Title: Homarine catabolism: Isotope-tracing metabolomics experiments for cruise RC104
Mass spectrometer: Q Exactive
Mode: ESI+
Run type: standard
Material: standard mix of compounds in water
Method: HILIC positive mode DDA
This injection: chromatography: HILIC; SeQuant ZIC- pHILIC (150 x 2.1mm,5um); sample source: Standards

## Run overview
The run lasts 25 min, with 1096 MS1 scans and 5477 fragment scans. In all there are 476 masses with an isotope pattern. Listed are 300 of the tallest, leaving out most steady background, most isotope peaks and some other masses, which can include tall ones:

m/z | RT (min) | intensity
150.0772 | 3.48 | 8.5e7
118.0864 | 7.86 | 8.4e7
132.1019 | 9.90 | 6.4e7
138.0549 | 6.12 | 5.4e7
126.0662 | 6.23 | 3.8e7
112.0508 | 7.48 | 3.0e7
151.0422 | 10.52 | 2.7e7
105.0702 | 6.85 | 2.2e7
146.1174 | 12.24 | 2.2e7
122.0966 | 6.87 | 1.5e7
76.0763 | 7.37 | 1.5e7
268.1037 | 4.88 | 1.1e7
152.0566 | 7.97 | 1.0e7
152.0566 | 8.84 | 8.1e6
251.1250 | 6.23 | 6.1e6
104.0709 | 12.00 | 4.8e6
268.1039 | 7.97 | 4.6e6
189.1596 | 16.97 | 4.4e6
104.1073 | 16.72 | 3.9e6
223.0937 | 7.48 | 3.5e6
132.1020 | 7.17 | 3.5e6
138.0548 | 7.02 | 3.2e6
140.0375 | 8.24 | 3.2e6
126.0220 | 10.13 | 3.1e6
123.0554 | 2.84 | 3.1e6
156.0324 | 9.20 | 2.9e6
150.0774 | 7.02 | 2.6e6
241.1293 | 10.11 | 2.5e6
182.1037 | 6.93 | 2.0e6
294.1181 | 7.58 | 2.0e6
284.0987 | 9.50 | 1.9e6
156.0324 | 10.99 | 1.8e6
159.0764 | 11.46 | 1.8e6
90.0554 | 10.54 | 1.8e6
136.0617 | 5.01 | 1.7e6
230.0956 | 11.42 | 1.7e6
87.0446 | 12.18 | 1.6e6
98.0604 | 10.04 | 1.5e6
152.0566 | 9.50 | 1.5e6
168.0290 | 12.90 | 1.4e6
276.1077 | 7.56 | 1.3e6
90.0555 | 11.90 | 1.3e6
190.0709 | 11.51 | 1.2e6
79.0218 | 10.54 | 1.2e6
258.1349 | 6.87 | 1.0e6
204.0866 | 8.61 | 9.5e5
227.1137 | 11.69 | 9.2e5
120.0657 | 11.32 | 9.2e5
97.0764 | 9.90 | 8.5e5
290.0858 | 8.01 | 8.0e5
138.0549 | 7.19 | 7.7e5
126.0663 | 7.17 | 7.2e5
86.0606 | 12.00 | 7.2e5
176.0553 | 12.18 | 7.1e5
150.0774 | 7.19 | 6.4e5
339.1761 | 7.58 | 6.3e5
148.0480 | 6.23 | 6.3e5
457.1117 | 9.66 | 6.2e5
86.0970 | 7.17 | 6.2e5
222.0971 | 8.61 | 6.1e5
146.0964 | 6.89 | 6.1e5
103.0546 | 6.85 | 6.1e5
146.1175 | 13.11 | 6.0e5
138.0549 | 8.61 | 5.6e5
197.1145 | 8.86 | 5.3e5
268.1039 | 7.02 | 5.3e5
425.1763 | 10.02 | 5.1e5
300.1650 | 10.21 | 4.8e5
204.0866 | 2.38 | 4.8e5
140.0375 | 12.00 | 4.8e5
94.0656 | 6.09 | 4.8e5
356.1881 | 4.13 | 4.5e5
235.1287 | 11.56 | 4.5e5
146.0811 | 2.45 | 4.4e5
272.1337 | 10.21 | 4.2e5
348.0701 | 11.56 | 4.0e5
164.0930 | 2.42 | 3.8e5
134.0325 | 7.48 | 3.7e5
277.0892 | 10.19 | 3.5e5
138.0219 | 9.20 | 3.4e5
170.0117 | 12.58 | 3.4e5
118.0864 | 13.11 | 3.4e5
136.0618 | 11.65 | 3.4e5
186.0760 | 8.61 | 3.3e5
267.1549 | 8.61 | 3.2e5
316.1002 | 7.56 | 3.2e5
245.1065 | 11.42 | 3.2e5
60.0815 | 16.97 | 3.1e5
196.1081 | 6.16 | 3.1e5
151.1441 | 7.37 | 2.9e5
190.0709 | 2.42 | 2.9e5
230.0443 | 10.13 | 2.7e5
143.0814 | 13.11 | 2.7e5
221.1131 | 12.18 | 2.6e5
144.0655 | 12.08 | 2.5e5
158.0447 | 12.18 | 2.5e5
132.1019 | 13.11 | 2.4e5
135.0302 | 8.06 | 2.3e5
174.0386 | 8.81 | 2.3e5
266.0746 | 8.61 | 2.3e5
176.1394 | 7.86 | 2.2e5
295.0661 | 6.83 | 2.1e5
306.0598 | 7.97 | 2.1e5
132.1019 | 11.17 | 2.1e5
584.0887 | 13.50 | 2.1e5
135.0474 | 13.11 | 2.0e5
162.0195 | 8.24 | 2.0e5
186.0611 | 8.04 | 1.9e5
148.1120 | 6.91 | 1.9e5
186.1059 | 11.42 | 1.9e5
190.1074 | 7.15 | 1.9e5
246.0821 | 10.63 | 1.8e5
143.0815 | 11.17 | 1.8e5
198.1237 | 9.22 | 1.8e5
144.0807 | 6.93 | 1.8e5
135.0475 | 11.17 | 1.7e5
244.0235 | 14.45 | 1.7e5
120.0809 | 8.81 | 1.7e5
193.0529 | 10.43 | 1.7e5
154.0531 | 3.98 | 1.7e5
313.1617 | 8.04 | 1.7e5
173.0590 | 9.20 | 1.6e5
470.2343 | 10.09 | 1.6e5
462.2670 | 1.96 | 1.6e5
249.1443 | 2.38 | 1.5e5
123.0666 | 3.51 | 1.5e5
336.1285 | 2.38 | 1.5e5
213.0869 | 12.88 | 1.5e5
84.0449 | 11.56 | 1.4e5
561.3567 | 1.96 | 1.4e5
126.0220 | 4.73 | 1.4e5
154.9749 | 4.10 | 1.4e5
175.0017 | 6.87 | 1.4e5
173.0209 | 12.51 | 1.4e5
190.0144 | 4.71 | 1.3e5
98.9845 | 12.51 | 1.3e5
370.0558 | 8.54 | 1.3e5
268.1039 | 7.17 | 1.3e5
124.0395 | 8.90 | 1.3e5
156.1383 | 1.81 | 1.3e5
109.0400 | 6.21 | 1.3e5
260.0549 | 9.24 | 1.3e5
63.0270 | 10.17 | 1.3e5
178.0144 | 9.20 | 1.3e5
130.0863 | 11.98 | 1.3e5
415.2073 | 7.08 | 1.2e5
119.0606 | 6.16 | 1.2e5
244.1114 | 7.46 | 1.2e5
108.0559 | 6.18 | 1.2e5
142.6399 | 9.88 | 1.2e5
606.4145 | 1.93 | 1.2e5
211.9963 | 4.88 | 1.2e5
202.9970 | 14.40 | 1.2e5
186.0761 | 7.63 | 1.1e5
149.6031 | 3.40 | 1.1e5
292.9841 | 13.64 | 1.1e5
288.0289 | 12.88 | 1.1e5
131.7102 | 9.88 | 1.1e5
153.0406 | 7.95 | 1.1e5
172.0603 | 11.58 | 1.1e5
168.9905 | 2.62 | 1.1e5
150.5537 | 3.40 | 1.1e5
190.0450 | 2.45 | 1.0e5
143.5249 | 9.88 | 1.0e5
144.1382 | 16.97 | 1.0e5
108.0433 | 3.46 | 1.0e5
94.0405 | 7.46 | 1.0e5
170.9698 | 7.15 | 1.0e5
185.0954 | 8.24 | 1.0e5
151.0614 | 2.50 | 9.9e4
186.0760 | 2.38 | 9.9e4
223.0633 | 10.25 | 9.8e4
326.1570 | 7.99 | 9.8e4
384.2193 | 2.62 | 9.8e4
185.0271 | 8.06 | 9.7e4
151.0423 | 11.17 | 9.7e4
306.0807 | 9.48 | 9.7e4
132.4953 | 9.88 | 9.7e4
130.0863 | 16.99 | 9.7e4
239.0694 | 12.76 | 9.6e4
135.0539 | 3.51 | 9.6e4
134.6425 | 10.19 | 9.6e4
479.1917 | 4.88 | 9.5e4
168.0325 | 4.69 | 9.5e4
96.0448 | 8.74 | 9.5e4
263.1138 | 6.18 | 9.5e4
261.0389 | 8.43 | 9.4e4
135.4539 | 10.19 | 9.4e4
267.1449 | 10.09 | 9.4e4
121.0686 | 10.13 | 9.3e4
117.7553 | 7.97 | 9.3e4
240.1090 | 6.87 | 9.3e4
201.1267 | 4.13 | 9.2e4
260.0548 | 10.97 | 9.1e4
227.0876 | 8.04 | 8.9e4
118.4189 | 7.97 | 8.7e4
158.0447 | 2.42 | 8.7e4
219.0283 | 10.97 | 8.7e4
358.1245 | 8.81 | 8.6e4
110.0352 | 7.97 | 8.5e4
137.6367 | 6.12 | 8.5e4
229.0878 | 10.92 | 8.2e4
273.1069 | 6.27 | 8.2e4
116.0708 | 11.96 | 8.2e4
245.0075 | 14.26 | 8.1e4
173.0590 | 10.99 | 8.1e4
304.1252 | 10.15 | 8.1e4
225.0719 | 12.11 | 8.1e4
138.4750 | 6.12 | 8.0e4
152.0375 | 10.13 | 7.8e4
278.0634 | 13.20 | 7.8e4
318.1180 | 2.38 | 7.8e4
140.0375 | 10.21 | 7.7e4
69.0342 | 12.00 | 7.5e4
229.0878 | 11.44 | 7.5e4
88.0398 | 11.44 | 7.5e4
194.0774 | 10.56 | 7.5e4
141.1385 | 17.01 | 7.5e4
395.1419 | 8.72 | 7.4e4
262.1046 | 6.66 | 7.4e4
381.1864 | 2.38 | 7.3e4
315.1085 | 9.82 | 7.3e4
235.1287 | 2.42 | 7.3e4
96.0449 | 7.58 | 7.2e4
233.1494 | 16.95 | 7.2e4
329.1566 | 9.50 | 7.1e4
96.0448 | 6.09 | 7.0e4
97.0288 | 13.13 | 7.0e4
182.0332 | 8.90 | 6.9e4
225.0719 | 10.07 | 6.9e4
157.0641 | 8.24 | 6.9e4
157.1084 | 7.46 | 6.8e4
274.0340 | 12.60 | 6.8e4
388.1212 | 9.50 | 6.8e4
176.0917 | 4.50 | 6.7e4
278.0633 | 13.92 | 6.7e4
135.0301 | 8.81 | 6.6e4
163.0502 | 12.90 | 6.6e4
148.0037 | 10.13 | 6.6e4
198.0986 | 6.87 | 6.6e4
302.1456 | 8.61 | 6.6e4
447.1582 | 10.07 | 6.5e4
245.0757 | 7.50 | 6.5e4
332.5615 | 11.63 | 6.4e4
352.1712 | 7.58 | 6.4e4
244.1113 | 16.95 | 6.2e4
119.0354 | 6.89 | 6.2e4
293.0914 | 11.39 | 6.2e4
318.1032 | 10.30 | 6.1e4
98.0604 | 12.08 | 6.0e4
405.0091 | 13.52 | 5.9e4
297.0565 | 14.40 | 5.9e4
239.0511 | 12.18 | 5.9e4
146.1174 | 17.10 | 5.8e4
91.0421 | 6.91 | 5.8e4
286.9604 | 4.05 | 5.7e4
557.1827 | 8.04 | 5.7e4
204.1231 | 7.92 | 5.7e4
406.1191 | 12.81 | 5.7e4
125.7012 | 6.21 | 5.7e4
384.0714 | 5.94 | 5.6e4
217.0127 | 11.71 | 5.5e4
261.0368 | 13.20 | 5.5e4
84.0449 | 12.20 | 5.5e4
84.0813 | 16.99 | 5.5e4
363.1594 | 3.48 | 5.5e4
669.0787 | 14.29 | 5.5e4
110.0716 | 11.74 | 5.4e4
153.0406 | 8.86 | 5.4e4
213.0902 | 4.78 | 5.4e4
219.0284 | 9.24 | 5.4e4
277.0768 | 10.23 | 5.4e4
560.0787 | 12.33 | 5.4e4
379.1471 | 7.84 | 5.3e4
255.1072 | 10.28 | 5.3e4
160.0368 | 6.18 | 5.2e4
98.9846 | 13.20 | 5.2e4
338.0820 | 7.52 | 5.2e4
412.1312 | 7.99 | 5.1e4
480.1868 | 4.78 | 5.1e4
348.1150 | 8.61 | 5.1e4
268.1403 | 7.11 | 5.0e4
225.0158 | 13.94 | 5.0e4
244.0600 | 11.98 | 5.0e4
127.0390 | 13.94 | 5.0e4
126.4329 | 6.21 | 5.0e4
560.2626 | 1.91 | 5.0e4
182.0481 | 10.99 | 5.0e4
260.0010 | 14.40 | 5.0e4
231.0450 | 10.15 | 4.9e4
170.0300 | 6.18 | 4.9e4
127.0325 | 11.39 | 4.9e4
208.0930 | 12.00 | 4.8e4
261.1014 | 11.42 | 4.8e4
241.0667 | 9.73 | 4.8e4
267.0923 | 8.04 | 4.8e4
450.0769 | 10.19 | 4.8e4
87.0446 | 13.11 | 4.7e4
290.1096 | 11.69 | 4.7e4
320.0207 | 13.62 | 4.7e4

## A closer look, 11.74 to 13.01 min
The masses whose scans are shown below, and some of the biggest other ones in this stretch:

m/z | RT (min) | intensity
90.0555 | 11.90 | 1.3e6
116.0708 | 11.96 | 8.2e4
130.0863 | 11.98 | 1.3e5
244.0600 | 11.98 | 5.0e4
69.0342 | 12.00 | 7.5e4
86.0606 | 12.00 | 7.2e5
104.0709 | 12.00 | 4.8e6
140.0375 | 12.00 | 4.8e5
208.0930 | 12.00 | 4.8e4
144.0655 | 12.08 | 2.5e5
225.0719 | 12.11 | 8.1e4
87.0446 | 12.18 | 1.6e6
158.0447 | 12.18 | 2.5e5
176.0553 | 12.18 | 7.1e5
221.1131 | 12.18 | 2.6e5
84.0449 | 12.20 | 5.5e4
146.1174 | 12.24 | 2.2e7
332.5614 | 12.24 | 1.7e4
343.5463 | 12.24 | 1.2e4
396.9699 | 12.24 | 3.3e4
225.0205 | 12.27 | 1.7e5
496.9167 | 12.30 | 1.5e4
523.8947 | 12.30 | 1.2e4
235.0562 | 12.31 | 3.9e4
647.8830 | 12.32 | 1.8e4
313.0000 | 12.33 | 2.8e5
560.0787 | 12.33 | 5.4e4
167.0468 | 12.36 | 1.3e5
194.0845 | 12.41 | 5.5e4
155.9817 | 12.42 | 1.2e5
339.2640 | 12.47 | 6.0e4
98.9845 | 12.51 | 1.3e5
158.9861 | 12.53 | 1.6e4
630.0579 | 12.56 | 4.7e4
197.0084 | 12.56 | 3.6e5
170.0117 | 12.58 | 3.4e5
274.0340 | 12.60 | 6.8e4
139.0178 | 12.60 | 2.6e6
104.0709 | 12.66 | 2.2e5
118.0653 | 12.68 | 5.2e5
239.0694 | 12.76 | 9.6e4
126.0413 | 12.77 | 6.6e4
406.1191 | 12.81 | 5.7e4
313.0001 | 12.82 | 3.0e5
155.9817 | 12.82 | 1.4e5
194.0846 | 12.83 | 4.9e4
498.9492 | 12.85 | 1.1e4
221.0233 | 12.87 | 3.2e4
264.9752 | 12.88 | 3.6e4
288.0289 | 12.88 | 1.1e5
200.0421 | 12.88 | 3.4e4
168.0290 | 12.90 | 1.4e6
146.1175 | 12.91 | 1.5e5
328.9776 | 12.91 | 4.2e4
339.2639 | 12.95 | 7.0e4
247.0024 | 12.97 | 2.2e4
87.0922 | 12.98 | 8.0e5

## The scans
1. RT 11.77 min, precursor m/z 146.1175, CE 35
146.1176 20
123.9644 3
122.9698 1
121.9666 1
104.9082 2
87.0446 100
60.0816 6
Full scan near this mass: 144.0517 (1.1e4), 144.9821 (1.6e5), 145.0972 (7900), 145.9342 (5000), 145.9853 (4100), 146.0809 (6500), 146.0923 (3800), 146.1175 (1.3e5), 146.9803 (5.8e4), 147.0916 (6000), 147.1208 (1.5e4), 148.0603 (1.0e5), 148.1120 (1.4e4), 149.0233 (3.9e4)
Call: Tentatively Acetylcholine, CC(=O)OCC[N+](C)(C)C or a related isomer (C7H16NO2, [M]+). Likely class: Organonitrogen compounds.
Structure candidates for C7H16NO2 [M]+, most likely first:
0.36 Acetylcholine, CC(=O)OCC[N+](C)(C)C
0.05 Deoxycarnitine, C[N+](C)(C)CCCC(=O)O
0.59 none of these
Annotated peaks:
146.1176 = precursor
87.0446 = C4H7O2+ (loss of C3H9N)
60.0816 = C3H10N+ (loss of C4H6O2)

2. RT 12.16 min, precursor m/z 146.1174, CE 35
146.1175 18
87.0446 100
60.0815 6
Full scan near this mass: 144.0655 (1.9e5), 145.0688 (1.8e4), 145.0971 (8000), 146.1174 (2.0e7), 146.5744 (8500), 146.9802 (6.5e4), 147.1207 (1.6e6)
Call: Tentatively Acetylcholine, CC(=O)OCC[N+](C)(C)C or a related isomer (C7H16NO2, [M]+).
Structure candidates for C7H16NO2 [M]+, most likely first:
0.36 Acetylcholine, CC(=O)OCC[N+](C)(C)C
0.05 Deoxycarnitine, C[N+](C)(C)CCCC(=O)O
0.59 none of these
Annotated peaks:
146.1175 = precursor
87.0446 = C4H7O2+ (loss of C3H9N)
60.0815 = C3H10N+ (loss of C4H6O2)

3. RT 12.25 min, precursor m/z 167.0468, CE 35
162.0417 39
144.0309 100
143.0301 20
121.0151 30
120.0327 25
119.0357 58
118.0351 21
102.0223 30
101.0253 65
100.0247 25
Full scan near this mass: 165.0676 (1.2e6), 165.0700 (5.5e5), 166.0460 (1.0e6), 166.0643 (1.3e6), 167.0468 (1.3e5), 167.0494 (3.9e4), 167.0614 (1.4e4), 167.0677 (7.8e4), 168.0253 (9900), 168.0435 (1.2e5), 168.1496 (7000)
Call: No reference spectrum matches. No confident formula. The spectrum may be mixed.

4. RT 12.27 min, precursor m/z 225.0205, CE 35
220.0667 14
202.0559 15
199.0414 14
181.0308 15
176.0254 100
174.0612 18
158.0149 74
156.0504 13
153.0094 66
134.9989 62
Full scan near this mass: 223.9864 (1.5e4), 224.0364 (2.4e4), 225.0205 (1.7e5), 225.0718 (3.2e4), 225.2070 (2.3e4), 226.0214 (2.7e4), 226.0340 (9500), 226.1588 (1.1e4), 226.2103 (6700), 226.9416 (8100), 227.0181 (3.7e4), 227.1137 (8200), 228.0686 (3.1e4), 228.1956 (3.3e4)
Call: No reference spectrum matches. No confident formula. Precursor loses CO2 to 181.0308.

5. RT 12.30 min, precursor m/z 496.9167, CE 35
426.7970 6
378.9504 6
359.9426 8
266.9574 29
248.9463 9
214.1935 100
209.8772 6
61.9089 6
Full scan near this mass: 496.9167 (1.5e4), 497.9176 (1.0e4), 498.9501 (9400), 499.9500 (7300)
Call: Likely inorganic or metal-containing ion. This scan alone may not settle the call.

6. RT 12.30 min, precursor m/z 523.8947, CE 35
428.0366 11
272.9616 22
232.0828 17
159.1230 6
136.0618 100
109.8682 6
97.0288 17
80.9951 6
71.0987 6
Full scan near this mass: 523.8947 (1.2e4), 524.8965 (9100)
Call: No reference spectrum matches. No confident formula. Fragments with one fitting formula: 136.0618 C5H6N5+, 97.0288 C5H5O2+.

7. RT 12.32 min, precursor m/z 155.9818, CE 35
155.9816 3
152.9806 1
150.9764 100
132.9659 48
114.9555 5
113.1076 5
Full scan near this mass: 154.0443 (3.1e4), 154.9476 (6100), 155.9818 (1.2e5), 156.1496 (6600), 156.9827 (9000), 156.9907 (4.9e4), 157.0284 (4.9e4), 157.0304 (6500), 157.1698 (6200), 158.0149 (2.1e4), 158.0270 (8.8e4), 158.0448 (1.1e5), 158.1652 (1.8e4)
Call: Likely inorganic or metal-containing ion.

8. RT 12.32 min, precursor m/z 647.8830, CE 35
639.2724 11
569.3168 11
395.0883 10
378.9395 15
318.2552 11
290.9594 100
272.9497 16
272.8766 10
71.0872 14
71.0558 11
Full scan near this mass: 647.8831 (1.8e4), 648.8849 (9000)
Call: Likely inorganic or metal-containing ion.

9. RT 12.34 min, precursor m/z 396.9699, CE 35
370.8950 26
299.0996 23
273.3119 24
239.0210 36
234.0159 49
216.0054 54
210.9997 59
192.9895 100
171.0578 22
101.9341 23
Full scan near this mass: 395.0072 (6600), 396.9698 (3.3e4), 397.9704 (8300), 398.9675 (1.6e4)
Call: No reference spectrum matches. No confident formula.

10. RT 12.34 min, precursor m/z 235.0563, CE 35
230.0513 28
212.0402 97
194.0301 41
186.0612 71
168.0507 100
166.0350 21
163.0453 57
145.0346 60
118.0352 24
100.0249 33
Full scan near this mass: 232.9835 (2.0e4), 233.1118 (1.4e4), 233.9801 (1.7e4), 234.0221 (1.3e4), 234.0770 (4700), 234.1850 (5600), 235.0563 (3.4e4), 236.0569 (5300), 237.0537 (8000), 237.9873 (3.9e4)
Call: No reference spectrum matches. No confident formula.

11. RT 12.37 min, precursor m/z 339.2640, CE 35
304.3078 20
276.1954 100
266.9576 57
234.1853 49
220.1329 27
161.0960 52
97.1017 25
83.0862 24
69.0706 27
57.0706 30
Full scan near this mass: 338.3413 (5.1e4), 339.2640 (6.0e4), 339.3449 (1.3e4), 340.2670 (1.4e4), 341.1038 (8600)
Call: Best ion formula, uncertain: C19H35N2O3+.

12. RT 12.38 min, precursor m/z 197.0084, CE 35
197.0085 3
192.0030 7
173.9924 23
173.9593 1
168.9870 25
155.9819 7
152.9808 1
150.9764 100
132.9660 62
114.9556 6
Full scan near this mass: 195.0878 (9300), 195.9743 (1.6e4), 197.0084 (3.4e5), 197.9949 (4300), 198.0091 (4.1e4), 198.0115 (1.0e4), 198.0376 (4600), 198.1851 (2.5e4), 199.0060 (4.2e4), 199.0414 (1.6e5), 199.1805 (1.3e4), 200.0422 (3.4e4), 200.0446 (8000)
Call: Likely inorganic or metal-containing ion.

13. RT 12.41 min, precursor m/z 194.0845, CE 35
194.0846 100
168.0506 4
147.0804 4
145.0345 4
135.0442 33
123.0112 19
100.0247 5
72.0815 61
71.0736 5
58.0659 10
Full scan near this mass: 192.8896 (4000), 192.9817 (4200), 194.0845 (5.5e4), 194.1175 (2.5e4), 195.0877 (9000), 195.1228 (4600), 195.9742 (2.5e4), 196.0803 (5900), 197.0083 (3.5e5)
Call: Composition C7H16NO3S+; not identified further. Another ion of the same compound would help confirm this.
Annotated peaks:
194.0846 = precursor
123.0112 = C3H7O3S+ (loss of C4H9N)
72.0815 = C4H10N+
58.0659 = C3H8N+

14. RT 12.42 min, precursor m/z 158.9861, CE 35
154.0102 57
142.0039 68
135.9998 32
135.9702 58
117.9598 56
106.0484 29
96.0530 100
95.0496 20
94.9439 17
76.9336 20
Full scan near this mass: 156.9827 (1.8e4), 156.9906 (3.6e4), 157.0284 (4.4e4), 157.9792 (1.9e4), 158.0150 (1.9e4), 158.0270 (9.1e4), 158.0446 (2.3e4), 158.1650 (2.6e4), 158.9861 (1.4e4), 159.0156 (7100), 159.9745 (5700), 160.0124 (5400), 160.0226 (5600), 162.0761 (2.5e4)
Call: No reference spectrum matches. No confident formula.

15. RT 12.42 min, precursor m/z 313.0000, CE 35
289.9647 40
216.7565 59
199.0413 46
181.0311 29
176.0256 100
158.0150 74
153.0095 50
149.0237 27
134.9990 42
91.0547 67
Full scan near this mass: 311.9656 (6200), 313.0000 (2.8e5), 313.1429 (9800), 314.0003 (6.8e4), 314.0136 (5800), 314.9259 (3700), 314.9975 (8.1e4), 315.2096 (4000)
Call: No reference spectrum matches. No confident formula. Fragments with one fitting formula: 91.0547 C7H7+.

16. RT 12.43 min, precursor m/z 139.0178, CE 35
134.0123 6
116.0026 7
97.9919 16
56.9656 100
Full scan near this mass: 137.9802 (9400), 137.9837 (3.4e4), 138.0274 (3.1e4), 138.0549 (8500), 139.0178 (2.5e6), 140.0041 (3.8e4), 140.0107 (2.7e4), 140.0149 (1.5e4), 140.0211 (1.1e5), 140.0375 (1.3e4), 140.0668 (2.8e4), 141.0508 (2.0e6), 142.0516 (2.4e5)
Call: Probably not a sample metabolite as such: calcium adduct ion, CaC4H7N2O+. This scan alone may not settle the call.

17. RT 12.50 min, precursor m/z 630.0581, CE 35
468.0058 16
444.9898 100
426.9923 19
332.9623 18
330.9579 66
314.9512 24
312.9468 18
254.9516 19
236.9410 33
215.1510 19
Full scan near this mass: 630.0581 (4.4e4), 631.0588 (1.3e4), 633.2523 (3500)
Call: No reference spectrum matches. No confident formula. Precursor loses C6H10O5 to 468.0058.

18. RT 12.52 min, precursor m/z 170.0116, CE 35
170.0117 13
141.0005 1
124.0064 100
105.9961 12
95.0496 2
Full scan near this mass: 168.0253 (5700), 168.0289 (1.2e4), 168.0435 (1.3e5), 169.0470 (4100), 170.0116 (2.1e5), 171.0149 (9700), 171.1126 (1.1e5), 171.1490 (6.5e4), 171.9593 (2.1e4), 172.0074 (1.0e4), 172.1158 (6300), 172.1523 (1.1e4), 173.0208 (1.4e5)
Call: Tentatively cysteic acid, NC(CS(=O)(=O)O)C(=O)O or a related isomer (C3H7NO5S, [M+H]+).
Structure candidates for C3H7NO5S [M+H]+, most likely first:
0.48 cysteic acid, NC(CS(=O)(=O)O)C(=O)O
0.52 none of these
Annotated peaks:
170.0117 = precursor
124.0064 = C2H6NO3S+ (loss of CH2O2)
105.9961 = C2H4NO2S+ (loss of CH2O2 + H2O)

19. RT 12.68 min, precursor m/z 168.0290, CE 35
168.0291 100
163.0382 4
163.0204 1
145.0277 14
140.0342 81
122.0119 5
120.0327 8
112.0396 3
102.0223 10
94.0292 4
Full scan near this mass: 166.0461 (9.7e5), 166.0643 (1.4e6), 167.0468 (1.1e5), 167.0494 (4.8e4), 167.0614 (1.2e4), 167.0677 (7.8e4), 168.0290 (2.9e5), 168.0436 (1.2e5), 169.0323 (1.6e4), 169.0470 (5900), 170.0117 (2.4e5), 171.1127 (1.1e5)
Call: Tentatively 2,6-Pyridinedicarboxylic acid, O=C(O)c1cccc(C(=O)O)n1 (C7H5NO4, [M+H]+).
Structure candidates for C7H5NO4 [M+H]+, most likely first:
0.52 2,6-Pyridinedicarboxylic acid, O=C(O)c1cccc(C(=O)O)n1
0.04 6-formyl-4-oxo-1H-pyridine-2-carboxylic acid, O=Cc1cc(=O)cc(C(=O)O)[nH]1
0.03 4-formyl-6-oxo-1H-pyridine-2-carboxylic acid, O=Cc1cc(C(=O)O)[nH]c(=O)c1
0.41 none of these
Annotated peaks:
168.0291 = precursor
140.0342 = C6H6NO3+ (loss of CO)
112.0396 = C5H6NO2+ (loss of C2O2)
94.0292 = C5H4NO+ (loss of C2H2O3)

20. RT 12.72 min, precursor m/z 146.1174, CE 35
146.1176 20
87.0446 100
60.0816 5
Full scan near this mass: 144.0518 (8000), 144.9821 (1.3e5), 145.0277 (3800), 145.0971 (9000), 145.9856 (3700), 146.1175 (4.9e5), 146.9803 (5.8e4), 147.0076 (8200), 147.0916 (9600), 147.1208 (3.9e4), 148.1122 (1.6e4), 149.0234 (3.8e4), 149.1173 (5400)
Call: Tentatively Acetylcholine, CC(=O)OCC[N+](C)(C)C or a related isomer (C7H16NO2, [M]+).
Structure candidates for C7H16NO2 [M]+, most likely first:
0.36 Acetylcholine, CC(=O)OCC[N+](C)(C)C
0.05 Deoxycarnitine, C[N+](C)(C)CCCC(=O)O
0.59 none of these
Annotated peaks:
146.1176 = precursor
87.0446 = C4H7O2+ (loss of C3H9N)
60.0816 = C3H10N+ (loss of C4H6O2)

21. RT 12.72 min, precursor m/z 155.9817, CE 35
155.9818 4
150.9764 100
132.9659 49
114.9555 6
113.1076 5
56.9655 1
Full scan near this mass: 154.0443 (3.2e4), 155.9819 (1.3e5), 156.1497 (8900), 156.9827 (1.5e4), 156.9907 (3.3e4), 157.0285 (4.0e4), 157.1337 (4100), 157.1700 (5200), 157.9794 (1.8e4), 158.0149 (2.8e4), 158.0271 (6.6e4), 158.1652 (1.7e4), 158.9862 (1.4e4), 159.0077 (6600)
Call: Likely inorganic or metal-containing ion.

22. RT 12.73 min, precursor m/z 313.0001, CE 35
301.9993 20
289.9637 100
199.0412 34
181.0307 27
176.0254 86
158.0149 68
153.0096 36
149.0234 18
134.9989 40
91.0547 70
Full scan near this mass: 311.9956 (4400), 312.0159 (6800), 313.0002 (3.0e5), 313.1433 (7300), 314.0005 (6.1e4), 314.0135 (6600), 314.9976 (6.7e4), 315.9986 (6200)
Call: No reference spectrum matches. No confident formula. Fragments with one fitting formula: 149.0234 C8H5O3+, 91.0547 C7H7+.

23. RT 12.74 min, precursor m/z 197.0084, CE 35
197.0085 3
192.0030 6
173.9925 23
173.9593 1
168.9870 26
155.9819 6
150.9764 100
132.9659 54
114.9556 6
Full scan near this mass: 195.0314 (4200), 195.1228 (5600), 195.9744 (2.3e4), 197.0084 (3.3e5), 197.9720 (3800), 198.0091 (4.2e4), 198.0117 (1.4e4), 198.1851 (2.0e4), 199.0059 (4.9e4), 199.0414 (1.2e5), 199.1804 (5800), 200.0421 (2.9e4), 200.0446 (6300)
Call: Likely inorganic or metal-containing ion.

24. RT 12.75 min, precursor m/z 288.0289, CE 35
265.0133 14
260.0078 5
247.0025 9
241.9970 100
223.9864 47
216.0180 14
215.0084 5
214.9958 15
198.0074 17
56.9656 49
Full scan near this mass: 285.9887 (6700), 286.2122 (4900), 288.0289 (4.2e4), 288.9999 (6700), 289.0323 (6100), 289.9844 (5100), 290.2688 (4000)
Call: Probably not a sample metabolite as such: calcium adduct ion, CaC11H10N3O4+.

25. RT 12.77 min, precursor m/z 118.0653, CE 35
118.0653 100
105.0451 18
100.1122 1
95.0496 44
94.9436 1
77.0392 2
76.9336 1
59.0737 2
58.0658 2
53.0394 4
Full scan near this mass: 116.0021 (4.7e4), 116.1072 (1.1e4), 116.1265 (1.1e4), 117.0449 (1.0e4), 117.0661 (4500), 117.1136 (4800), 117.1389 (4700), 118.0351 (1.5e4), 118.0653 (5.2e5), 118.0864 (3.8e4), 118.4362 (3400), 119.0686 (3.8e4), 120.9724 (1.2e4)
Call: Best ion formula, uncertain: C8H8N+.

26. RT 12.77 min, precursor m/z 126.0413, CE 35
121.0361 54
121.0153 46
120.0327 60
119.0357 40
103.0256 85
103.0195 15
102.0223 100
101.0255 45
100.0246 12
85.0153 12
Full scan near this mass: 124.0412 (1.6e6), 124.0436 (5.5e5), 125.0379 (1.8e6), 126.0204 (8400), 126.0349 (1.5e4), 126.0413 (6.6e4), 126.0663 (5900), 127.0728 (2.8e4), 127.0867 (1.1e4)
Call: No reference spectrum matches. No confident formula.

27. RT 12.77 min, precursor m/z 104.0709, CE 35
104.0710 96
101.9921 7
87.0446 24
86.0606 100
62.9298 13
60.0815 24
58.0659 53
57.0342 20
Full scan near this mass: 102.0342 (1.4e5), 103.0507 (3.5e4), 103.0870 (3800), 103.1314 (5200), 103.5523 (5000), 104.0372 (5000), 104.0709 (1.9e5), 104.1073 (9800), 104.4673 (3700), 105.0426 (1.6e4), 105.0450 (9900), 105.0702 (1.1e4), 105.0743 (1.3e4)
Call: Tentatively gamma-Aminobutyric acid, NCCCC(=O)O (C4H9NO2, [M+H]+).
Structure candidates for C4H9NO2 [M+H]+, most likely first:
0.53 gamma-Aminobutyric acid, NCCCC(=O)O
0.04 3-Aminobutanoic acid, CC(N)CC(=O)O
0.43 none of these
Annotated peaks:
104.0710 = precursor
87.0446 = C4H7O2+ (loss of NH3)
86.0606 = C4H8NO+ (loss of H2O)
60.0815 = C3H10N+ (loss of CO2)
58.0659 = C3H8N+ (loss of CH2O2)
57.0342 = C3H5O+ (loss of CH5NO)

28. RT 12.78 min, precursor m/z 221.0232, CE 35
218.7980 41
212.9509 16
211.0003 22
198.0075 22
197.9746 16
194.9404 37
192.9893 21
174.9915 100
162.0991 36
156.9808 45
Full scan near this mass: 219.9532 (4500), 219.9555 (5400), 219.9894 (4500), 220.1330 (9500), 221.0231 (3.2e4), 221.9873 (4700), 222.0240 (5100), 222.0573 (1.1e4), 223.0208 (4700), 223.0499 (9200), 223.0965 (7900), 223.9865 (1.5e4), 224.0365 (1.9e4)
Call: Likely inorganic or metal-containing ion.

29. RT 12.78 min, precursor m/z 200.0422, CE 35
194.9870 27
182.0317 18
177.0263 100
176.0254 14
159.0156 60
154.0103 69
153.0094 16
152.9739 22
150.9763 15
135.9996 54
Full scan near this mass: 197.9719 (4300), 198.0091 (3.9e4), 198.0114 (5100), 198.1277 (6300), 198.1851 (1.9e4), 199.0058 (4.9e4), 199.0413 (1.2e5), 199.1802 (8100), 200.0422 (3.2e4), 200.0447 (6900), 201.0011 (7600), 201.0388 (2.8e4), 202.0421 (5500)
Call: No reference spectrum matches. No confident formula. Precursor loses H2O to 182.0317.

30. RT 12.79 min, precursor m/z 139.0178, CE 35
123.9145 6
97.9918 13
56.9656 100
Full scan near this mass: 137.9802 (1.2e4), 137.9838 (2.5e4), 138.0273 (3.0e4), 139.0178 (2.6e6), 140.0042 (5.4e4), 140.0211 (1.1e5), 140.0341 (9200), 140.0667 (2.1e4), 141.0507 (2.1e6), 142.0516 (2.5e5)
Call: Probably not a sample metabolite as such: calcium adduct ion, CaC4H7N2O+. This scan alone may not settle the call.

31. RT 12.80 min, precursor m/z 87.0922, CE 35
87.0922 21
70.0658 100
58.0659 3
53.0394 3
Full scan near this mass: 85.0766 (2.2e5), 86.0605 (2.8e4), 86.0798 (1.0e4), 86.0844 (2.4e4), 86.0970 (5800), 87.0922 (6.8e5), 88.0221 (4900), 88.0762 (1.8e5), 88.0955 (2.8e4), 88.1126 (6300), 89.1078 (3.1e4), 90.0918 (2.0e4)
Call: Likely formula C4H10N2 ([M+H]+, ion C4H11N2+).
Structure candidates for C4H10N2 [M+H]+, most likely first:
0.11 2-methylprop-1-ene-1,1-diamine, CC(C)=C(N)N
0.04 1-imino-2-methylpropan-2-amine, CC(C)(N)C=N
0.04 but-3-ene-1,1-diamine, C=CCC(N)N
0.04 2-(methylideneamino)propan-2-amine, C=NC(C)(C)N
0.03 pyrrolidin-3-amine, NC1CCNC1
0.74 none of these
Annotated peaks:
87.0922 = precursor
70.0658 = C4H8N+ (loss of NH3)

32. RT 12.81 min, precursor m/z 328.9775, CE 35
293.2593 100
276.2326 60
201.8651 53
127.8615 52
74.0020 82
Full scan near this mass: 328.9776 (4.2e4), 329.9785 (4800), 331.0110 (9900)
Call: Likely inorganic or metal-containing ion. This scan alone may not settle the call.

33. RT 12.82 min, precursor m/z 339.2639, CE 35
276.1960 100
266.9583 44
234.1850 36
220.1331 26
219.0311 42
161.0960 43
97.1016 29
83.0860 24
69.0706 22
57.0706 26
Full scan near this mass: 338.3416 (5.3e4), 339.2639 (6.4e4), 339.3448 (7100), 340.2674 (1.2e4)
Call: Best ion formula, uncertain: C19H35N2O3+.
Annotated peaks:
276.1960 = C17H26NO2+
234.1850 = C15H24NO+
161.0960 = C11H13O+
97.1016 = C7H13+
83.0860 = C6H11+
69.0706 = C5H9+
57.0706 = C4H9+

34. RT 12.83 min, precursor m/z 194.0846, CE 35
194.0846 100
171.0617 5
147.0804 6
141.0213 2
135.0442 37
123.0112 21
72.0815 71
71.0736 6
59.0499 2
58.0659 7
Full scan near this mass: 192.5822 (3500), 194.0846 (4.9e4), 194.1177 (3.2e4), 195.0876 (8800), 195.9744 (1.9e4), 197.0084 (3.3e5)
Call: Best ion formula, uncertain: C7H16NO3S+.
Annotated peaks:
194.0846 = precursor
123.0112 = C3H7O3S+ (loss of C4H9N)
72.0815 = C4H10N+
58.0659 = C3H8N+

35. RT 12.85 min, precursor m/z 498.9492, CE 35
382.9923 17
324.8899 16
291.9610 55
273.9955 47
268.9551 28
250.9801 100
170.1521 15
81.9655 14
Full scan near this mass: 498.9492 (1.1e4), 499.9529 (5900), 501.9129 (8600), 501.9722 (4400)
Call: Likely inorganic or metal-containing ion.

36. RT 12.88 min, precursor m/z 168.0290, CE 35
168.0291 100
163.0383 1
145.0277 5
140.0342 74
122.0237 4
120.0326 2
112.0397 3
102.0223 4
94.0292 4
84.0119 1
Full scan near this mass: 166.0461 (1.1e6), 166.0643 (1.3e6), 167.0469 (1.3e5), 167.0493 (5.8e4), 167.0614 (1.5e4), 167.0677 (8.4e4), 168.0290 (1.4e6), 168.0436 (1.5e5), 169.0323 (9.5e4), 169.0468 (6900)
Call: Tentatively 2,6-Pyridinedicarboxylic acid, O=C(O)c1cccc(C(=O)O)n1 (C7H5NO4, [M+H]+).
Structure candidates for C7H5NO4 [M+H]+, most likely first:
0.52 2,6-Pyridinedicarboxylic acid, O=C(O)c1cccc(C(=O)O)n1
0.04 6-formyl-4-oxo-1H-pyridine-2-carboxylic acid, O=Cc1cc(=O)cc(C(=O)O)[nH]1
0.03 4-formyl-6-oxo-1H-pyridine-2-carboxylic acid, O=Cc1cc(C(=O)O)[nH]c(=O)c1
0.41 none of these
Annotated peaks:
168.0291 = precursor
140.0342 = C6H6NO3+ (loss of CO)
122.0237 = C6H4NO2+ (loss of CH2O2)
112.0397 = C5H6NO2+ (loss of C2O2)
94.0292 = C5H4NO+ (loss of C2H2O3)

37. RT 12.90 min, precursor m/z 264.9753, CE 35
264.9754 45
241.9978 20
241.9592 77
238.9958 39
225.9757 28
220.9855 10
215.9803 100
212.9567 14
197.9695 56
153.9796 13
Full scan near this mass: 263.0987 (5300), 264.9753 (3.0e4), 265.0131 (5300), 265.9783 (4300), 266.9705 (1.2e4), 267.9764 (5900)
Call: Likely inorganic or metal-containing ion.

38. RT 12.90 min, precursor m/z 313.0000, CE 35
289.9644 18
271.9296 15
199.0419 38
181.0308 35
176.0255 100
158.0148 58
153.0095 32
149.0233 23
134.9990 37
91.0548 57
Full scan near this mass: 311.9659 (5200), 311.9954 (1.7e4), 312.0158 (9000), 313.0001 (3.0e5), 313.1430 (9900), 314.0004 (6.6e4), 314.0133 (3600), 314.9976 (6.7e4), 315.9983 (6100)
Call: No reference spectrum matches. No confident formula. Fragments with one fitting formula: 149.0233 C8H5O3+, 91.0548 C7H7+.

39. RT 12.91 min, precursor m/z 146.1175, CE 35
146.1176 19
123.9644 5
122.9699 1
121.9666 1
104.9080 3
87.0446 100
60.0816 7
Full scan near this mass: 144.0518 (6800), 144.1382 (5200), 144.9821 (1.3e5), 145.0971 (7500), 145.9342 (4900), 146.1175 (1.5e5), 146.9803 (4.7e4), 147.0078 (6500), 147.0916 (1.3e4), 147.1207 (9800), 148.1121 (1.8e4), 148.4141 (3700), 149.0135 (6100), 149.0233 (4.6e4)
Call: Tentatively Acetylcholine, CC(=O)OCC[N+](C)(C)C or a related isomer (C7H16NO2, [M]+).
Structure candidates for C7H16NO2 [M]+, most likely first:
0.36 Acetylcholine, CC(=O)OCC[N+](C)(C)C
0.05 Deoxycarnitine, C[N+](C)(C)CCCC(=O)O
0.59 none of these
Annotated peaks:
146.1176 = precursor
87.0446 = C4H7O2+ (loss of C3H9N)
60.0816 = C3H10N+ (loss of C4H6O2)

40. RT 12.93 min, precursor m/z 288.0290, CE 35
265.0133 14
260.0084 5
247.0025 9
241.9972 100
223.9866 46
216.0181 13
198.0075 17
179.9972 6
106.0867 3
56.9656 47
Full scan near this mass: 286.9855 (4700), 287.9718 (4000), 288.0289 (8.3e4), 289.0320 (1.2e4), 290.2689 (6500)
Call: Probably not a sample metabolite as such: calcium adduct ion, CaC11H10N3O4+.

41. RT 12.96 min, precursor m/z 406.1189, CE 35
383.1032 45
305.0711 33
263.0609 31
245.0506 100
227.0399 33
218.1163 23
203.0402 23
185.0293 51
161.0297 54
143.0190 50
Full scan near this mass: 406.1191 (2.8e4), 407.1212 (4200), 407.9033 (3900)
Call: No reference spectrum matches. No confident formula. Precursor loses C8H13NO5 to 203.0402.

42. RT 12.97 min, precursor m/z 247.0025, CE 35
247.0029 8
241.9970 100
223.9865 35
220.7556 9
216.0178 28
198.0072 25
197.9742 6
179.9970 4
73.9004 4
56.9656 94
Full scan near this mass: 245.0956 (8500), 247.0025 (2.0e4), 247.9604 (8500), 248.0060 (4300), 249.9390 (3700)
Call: Likely inorganic or metal-containing ion.

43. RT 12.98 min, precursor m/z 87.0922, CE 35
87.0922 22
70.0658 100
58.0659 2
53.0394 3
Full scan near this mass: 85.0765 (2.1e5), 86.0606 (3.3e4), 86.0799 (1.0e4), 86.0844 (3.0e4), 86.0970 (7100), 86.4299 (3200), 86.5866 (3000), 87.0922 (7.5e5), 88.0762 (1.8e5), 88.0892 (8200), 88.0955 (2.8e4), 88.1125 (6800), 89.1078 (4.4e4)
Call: Likely formula C4H10N2 ([M+H]+, ion C4H11N2+).
Structure candidates for C4H10N2 [M+H]+, most likely first:
0.11 2-methylprop-1-ene-1,1-diamine, CC(C)=C(N)N
0.04 1-imino-2-methylpropan-2-amine, CC(C)(N)C=N
0.04 but-3-ene-1,1-diamine, C=CCC(N)N
0.04 2-(methylideneamino)propan-2-amine, C=NC(C)(C)N
0.03 pyrrolidin-3-amine, NC1CCNC1
0.74 none of these
Annotated peaks:
87.0922 = precursor
70.0658 = C4H8N+ (loss of NH3)

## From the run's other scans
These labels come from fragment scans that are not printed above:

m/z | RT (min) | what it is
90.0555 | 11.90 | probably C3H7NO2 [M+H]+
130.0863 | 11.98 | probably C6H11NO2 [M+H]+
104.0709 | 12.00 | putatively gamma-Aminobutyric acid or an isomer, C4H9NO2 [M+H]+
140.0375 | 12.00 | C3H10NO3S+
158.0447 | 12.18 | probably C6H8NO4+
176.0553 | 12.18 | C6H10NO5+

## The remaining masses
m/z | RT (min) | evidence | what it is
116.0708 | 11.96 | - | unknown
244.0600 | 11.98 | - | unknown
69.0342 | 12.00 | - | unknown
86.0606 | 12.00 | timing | probably [M+H-H2O]+ of the molecule that gives 104.0709 (putatively gamma-Aminobutyric acid or an isomer)
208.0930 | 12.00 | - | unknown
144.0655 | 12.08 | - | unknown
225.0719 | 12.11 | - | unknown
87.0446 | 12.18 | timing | probably an in-source fragment of the molecule that gives 146.1174 (tentatively Acetylcholine or an isomer)
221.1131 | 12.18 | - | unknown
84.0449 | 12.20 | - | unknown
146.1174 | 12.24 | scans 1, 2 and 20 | tentatively Acetylcholine or an isomer, C7H16NO2 [M]+
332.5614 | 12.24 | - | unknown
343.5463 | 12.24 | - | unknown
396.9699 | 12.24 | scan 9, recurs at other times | unknown (perhaps background, or a peak's tail)
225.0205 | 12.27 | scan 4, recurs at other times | unknown (perhaps background, or a peak's tail)
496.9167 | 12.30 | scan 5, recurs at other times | probably an inorganic or metal-containing ion (perhaps background, or a peak's tail)
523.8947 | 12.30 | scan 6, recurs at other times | unknown (perhaps background, or a peak's tail)
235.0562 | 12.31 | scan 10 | unknown
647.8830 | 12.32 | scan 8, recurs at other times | probably an inorganic or metal-containing ion (perhaps background, or a peak's tail)
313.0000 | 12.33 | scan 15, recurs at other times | unknown (perhaps background, or a peak's tail)
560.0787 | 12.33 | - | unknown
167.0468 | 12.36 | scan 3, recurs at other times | unknown (perhaps background, or a peak's tail)
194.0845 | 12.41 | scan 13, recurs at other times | probably C7H16NO3S+ (perhaps background, or a peak's tail)
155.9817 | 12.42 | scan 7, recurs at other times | probably an inorganic or metal-containing ion (perhaps background, or a peak's tail)
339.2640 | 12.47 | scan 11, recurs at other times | tentatively C19H35N2O3+ (perhaps background, or a peak's tail)
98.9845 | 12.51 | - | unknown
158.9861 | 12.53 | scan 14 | unknown
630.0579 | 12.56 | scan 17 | unknown
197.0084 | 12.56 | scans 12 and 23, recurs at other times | probably an inorganic or metal-containing ion (perhaps background, or a peak's tail)
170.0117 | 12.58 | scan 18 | tentatively cysteic acid or an isomer, C3H7NO5S [M+H]+
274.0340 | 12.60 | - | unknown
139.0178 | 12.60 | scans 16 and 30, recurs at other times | probably a calcium adduct ion (perhaps background, or a peak's tail)
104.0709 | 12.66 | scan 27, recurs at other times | tentatively gamma-Aminobutyric acid, C4H9NO2 [M+H]+ (perhaps background, or a peak's tail)
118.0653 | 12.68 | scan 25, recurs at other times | tentatively C8H8N+ (perhaps background, or a peak's tail)
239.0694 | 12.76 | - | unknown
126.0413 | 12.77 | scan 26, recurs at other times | unknown (perhaps background, or a peak's tail)
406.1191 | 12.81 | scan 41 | unknown
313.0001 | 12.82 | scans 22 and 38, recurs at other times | unknown (perhaps background, or a peak's tail)
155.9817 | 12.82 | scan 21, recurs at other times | probably an inorganic or metal-containing ion (perhaps background, or a peak's tail)
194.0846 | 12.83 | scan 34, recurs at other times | tentatively C7H16NO3S+ (perhaps background, or a peak's tail)
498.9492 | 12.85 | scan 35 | probably an inorganic or metal-containing ion
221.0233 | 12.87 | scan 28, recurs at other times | probably an inorganic or metal-containing ion (perhaps background, or a peak's tail)
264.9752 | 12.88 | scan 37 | probably an inorganic or metal-containing ion
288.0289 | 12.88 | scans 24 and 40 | probably a calcium adduct ion
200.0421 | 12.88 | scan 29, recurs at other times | unknown (perhaps background, or a peak's tail)
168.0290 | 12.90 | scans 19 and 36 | tentatively 2,6-Pyridinedicarboxylic acid, C7H5NO4 [M+H]+
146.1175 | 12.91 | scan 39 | tentatively Acetylcholine or an isomer, C7H16NO2 [M]+
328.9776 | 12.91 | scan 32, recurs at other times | probably an inorganic or metal-containing ion (perhaps background, or a peak's tail)
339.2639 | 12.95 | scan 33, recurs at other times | tentatively C19H35N2O3+ (perhaps background, or a peak's tail)
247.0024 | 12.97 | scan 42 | probably an inorganic or metal-containing ion
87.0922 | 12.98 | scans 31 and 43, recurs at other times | probably C4H10N2 [M+H]+ (perhaps background, or a peak's tail)

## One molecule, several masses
- At 12.00 min, 2 masses probably come from one molecule, putatively gamma-Aminobutyric acid or an isomer (C4H9NO2): 104.0709 [M+H]+ and 86.0606 [M+H-H2O]+.
- At 12.24 min, 2 masses probably come from one molecule, tentatively Acetylcholine or an isomer (C7H16NO2): 146.1174 [M]+ and 87.0446 fragment.